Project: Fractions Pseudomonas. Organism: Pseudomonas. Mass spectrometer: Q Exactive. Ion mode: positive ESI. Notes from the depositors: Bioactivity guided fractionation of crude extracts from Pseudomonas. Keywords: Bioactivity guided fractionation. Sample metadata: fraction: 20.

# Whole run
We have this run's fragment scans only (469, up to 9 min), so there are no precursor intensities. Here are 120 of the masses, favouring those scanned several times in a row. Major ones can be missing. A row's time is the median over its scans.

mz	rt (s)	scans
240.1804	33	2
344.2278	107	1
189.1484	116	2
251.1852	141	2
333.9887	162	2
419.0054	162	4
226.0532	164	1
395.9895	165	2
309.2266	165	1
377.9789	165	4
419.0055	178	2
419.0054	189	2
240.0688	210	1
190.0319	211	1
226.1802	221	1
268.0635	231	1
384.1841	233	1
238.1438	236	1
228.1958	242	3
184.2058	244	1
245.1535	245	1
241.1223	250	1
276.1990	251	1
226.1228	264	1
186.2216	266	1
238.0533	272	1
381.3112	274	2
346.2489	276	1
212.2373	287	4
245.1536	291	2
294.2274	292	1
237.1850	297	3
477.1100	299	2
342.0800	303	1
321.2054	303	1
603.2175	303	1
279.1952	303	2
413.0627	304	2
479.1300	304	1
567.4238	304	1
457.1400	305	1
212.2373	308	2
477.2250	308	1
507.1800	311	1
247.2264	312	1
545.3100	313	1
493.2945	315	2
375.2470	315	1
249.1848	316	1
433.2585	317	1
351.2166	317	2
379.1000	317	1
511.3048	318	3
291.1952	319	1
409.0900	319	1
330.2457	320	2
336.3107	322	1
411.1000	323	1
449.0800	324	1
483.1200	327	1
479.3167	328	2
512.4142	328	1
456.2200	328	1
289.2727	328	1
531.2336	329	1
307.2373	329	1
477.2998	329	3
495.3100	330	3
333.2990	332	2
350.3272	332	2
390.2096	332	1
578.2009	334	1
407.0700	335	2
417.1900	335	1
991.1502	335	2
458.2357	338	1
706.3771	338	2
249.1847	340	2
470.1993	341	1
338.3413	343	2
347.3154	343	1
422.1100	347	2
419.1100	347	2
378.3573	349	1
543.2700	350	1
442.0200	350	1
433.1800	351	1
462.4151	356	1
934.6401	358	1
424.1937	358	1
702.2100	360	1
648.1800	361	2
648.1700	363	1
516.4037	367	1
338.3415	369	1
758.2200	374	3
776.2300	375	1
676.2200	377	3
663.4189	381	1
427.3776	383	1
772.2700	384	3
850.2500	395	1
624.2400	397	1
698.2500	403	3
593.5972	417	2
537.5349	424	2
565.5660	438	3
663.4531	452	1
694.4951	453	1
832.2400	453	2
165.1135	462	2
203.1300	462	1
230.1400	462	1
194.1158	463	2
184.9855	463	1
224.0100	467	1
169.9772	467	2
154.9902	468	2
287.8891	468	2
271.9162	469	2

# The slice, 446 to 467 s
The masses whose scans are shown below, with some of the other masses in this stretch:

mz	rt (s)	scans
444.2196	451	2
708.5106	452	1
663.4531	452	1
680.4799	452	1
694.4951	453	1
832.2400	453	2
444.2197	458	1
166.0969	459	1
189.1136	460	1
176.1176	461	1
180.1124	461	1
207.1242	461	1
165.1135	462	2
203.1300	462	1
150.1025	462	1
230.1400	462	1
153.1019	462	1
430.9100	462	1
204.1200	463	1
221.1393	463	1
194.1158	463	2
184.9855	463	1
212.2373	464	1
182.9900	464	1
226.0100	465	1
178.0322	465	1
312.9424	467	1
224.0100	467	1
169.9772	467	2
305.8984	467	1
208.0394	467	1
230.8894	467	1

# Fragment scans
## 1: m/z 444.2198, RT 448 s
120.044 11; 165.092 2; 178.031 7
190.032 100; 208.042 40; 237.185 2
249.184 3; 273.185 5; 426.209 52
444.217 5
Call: Likely formula C25H33NO4S ([M+H]+, ion C25H34NO4S+).
Assigned peaks:
- 444.217 precursor
- 426.209 C25H32NO3S+ (loss of H2O)
- 273.185 C18H25O2+
- 208.042 C10H10NO2S+
- 190.032 C10H8NOS+
- 178.031 C9H8NOS+
- 120.044 C7H6NO+

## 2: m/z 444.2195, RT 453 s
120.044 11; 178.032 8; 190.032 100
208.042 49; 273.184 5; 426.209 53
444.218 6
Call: Likely formula C25H33NO4S ([M+H]+, ion C25H34NO4S+).
Assigned peaks:
- 444.218 precursor
- 426.209 C25H32NO3S+ (loss of H2O)
- 273.184 C18H25O2+
- 208.042 C10H10NO2S+
- 190.032 C10H8NOS+
- 178.032 C9H8NOS+
- 120.044 C7H6NO+

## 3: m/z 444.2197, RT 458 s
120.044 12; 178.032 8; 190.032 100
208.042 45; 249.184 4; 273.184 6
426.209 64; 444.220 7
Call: Likely formula C25H33NO4S ([M+H]+, ion C25H34NO4S+).
Assigned peaks:
- 444.220 precursor
- 426.209 C25H32NO3S+ (loss of H2O)
- 273.184 C18H25O2+
- 208.042 C10H10NO2S+
- 190.032 C10H8NOS+
- 178.032 C9H8NOS+
- 120.044 C7H6NO+

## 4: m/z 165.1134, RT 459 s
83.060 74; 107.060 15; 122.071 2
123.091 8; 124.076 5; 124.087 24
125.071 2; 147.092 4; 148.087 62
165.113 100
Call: Ion formula C8H13N4+; adduct and structure open.
Assigned peaks:
- 165.113 precursor
- 148.087 C8H10N3+ (loss of NH3)
- 124.087 C6H10N3+ (loss of C2H3N)
- 123.091 C7H11N2+ (loss of CH2N2)
- 107.060 C6H7N2+ (loss of C2H6N2)
- 83.060 C4H7N2+ (loss of C4H6N2)

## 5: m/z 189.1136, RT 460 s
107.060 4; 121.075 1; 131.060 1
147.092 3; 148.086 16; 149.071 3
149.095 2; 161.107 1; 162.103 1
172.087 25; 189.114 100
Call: Ion formula C10H13N4+; adduct and structure open. May be an in-source fragment.
Assigned peaks:
- 189.114 precursor
- 172.087 C10H10N3+ (loss of NH3)
- 148.086 C8H10N3+ (loss of C2H3N)
- 147.092 C9H11N2+ (loss of CH2N2)
- 107.060 C6H7N2+ (loss of C4H6N2)

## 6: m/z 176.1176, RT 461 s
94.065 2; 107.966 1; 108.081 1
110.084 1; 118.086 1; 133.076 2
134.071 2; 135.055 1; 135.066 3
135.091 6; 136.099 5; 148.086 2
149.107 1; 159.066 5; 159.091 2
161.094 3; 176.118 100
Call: Ion formula C10H14N3+; adduct and structure open.
Assigned peaks:
- 176.118 precursor
- 161.094 C9H11N3+•
- 159.091 C10H11N2+ (loss of NH3)
- 149.107 C9H13N2+ (loss of HCN)
- 148.086 C8H10N3+ (loss of C2H4)
- 136.099 C8H12N2+•
- 135.091 C8H11N2+ (loss of C2H3N)
- 134.071 C7H8N3+ (loss of C3H6)
- 133.076 C8H9N2+ (loss of C2H5N)
- 108.081 C7H10N+ (loss of C3H4N2)
- 94.065 C6H8N+ (loss of C4H6N2)

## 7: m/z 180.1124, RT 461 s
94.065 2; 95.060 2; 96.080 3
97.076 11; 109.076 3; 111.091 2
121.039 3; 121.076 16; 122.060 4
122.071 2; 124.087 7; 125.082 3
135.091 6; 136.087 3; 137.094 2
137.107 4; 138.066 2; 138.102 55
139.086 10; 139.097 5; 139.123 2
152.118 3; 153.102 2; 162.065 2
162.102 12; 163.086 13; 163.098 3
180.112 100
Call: Ion formula probably C9H14N3O+.
Assigned peaks:
- 180.112 precursor
- 163.086 C9H11N2O+ (loss of NH3)
- 162.102 C9H12N3+ (loss of H2O)
- 152.118 C8H14N3+ (loss of CO)
- 139.086 C7H11N2O+ (loss of C2H3N)
- 138.102 C7H12N3+ (loss of C2H2O)
- 137.107 C8H13N2+ (loss of HNCO)
- 136.087 C7H10N3+ (loss of C2H4O)
- 135.091 C8H11N2+ (loss of CH3NO)
- 124.087 C6H10N3+ (loss of C3H4O)
- 122.071 C6H8N3+ (loss of C3H6O)
- 122.060 C7H8NO+ (loss of C2H6N2)
- 121.076 C7H9N2+ (loss of C2H5NO)
- 121.039 C6H5N2O+ (loss of C3H9N)
- 111.091 C6H11N2+ (loss of C3H3NO)
- 109.076 C6H9N2+ (loss of C3H5NO)
- 97.076 C5H9N2+ (loss of C4H5NO)
- 96.080 C6H10N+ (loss of C3H4N2O)

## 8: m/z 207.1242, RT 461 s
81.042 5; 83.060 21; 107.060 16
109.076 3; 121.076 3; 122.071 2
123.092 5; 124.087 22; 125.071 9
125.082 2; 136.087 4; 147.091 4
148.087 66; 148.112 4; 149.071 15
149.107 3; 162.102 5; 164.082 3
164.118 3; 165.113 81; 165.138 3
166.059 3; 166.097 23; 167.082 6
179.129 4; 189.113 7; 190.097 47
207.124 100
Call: Ion formula C10H15N4O+; adduct and structure open.
Assigned peaks:
- 207.124 precursor
- 190.097 C10H12N3O+ (loss of NH3)
- 189.113 C10H13N4+ (loss of H2O)
- 179.129 C9H15N4+ (loss of CO)
- 166.097 C8H12N3O+ (loss of C2H3N)
- 165.113 C8H13N4+ (loss of C2H2O)
- 162.102 C9H12N3+ (loss of CH3NO)
- 149.071 C8H9N2O+ (loss of C2H6N2)
- 148.087 C8H10N3+ (loss of C2H5NO)
- 147.091 C9H11N2+ (loss of CH4N2O)
- 136.087 C7H10N3+ (loss of C3H5NO)
- 125.071 C6H9N2O+ (loss of C4H6N2)
- 124.087 C6H10N3+ (loss of C4H5NO)
- 123.092 C7H11N2+ (loss of C3H4N2O)
- 121.076 C7H9N2+ (loss of C3H6N2O)
- 109.076 C6H9N2+ (loss of C4H6N2O)
- 107.060 C6H7N2+
- 83.060 C4H7N2+

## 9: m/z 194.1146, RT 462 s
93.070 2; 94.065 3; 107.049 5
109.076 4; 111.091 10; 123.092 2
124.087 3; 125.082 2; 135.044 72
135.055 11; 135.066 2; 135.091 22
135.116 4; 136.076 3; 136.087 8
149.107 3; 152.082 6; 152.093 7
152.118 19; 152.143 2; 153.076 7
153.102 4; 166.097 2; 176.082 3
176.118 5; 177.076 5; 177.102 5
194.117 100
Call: Fragments with one fitting formula: 153.102 C8H13N2O+, 152.118 C8H14N3+, 152.082 C7H10N3O+, 136.087 C7H10N3+, 135.091 C8H11N2+. Formula: undetermined. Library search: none.

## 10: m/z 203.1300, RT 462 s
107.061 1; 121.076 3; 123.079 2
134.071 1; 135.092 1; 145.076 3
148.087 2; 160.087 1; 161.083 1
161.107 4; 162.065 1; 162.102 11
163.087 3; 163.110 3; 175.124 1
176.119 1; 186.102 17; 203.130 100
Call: Ion formula probably C11H15N4+.
Assigned peaks:
- 203.130 precursor
- 186.102 C11H12N3+ (loss of NH3)
- 176.119 C10H14N3+ (loss of HCN)
- 163.110 C9H13N3+•
- 162.102 C9H12N3+ (loss of C2H3N)
- 161.107 C10H13N2+ (loss of CH2N2)
- 161.083 C8H9N4+ (loss of C3H6)
- 160.087 C9H10N3+ (loss of C2H5N)
- 148.087 C8H10N3+ (loss of C3H5N)
- 145.076 C9H9N2+ (loss of C2H6N2)
- 135.092 C8H11N2+ (loss of C3H4N2)
- 121.076 C7H9N2+ (loss of C4H6N2)

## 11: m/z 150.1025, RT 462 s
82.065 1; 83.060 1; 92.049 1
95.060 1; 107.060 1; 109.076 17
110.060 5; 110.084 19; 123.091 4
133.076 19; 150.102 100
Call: Ion formula C8H12N3+; adduct and structure open.
Assigned peaks:
- 150.102 precursor
- 133.076 C8H9N2+ (loss of NH3)
- 123.091 C7H11N2+ (loss of HCN)
- 109.076 C6H9N2+ (loss of C2H3N)
- 107.060 C6H7N2+ (loss of C2H5N)
- 92.049 C6H6N+ (loss of C2H6N2)
- 83.060 C4H7N2+ (loss of C4H5N)

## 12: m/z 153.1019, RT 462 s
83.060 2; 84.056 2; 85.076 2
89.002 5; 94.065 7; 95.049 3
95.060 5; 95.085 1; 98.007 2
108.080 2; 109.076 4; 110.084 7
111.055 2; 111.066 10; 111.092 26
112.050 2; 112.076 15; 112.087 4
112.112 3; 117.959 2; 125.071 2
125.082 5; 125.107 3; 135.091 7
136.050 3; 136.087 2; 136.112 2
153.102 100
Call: Ion formula C8H13N2O+; adduct and structure open.
Assigned peaks:
- 153.102 precursor
- 135.091 C8H11N2+ (loss of H2O)
- 125.107 C7H13N2+ (loss of CO)
- 125.071 C6H9N2O+ (loss of C2H4)
- 112.076 C6H10NO+ (loss of C2H3N)
- 111.092 C6H11N2+ (loss of C2H2O)
- 111.055 C5H7N2O+ (loss of C3H6)
- 109.076 C6H9N2+ (loss of C2H4O)
- 108.080 C7H10N+ (loss of CH3NO)
- 95.085 C7H11+ (loss of CH2N2O)
- 95.060 C5H7N2+ (loss of C3H6O)
- 95.049 C6H7O+ (loss of C2H6N2)
- 94.065 C6H8N+ (loss of C2H5NO)
- 85.076 C4H9N2+ (loss of C4H4O)
- 83.060 C4H7N2+ (loss of C4H6O)

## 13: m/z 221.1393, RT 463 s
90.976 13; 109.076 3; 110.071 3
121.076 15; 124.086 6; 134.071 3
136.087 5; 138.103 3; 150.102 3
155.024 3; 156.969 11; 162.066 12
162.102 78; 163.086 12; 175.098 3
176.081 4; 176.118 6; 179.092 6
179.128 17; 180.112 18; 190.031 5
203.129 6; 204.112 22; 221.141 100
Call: Ion formula C11H17N4O+; adduct and structure open. This ion alone may not settle the call.
Assigned peaks:
- 221.141 precursor
- 204.112 C11H14N3O+ (loss of NH3)
- 203.129 C11H15N4+ (loss of H2O)
- 180.112 C9H14N3O+ (loss of C2H3N)
- 179.128 C9H15N4+ (loss of C2H2O)
- 179.092 C8H11N4O+ (loss of C3H6)
- 176.118 C10H14N3+ (loss of CH3NO)
- 176.081 C9H10N3O+ (loss of C2H7N)
- 163.086 C9H11N2O+ (loss of C2H6N2)
- 162.102 C9H12N3+ (loss of C2H5NO)
- 162.066 C8H8N3O+ (loss of C3H9N)
- 150.102 C8H12N3+ (loss of C3H5NO)
- 136.087 C7H10N3+ (loss of C4H7NO)
- 124.086 C6H10N3+ (loss of C5H7NO)
- 121.076 C7H9N2+
- 110.071 C5H8N3+

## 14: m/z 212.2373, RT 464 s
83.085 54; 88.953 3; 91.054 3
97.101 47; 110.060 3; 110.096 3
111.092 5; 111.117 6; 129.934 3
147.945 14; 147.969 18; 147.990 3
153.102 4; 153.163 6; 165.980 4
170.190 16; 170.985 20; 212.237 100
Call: Likely formula C14H29N ([M+H]+, ion C14H30N+).
Assigned peaks:
- 212.237 precursor
- 170.190 C11H24N+ (loss of C3H6)
- 153.163 C11H21+ (loss of C3H9N)
- 111.117 C8H15+
- 97.101 C7H13+
- 83.085 C6H11+
Candidates for C14H29N [M+H]+, with the chance of each:
- tetradec-7-en-1-amine, CCCCCCC=CCCCCCCN 12%
- not listed 88%

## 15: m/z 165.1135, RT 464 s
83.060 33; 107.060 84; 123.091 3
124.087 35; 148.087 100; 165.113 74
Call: Ion formula C8H13N4+; adduct and structure open.
Assigned peaks:
- 165.113 precursor
- 148.087 C8H10N3+ (loss of NH3)
- 124.087 C6H10N3+ (loss of C2H3N)
- 107.060 C6H7N2+ (loss of C2H6N2)
- 83.060 C4H7N2+ (loss of C4H6N2)

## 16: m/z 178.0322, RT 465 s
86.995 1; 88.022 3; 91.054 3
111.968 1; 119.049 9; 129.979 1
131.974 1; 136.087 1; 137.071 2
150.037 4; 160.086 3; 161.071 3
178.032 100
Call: Losses from the precursor: CO to 150.037. Fragments with one fitting formula: 91.054 C7H7+. Often a marker: 91.054 (benzyl or tropylium); isomers are possible. Formula: undetermined. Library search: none.

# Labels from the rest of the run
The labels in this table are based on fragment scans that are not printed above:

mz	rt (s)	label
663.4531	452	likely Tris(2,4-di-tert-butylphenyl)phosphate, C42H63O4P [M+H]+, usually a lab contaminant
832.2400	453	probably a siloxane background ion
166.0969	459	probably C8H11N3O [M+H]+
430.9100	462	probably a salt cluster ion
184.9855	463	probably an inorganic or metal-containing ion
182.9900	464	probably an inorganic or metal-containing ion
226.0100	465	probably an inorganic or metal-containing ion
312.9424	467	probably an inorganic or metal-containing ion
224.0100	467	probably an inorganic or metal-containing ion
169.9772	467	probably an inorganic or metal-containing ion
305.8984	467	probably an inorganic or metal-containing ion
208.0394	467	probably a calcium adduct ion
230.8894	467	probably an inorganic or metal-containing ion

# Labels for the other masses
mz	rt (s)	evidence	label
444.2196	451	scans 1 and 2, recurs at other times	probably C25H33NO4S [M+H]+ (perhaps background, or a peak's tail)
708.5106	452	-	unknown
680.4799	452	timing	probably [M+NH4]+ of the molecule that gives 663.4531 (likely Tris(2,4-di-tert-butylphenyl)phosphate), usually a lab contaminant
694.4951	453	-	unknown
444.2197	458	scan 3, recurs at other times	probably C25H33NO4S [M+H]+ (perhaps background, or a peak's tail)
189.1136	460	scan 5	C10H13N4+
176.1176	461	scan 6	C10H14N3+
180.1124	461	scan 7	tentatively C9H14N3O+
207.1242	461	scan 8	C10H15N4O+
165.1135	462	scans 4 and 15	C8H13N4+
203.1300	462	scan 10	tentatively C11H15N4+
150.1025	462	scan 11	C8H12N3+
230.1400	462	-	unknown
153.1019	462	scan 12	C8H13N2O+
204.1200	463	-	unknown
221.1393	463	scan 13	probably C11H17N4O+
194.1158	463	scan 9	unknown
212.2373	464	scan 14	probably C14H29N [M+H]+
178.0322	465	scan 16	unknown

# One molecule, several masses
- At 452 s, 2 masses probably come from one molecule, likely Tris(2,4-di-tert-butylphenyl)phosphate (C42H63O4P), usually a lab contaminant: 663.4531 [M+H]+ and 680.4799 [M+NH4]+.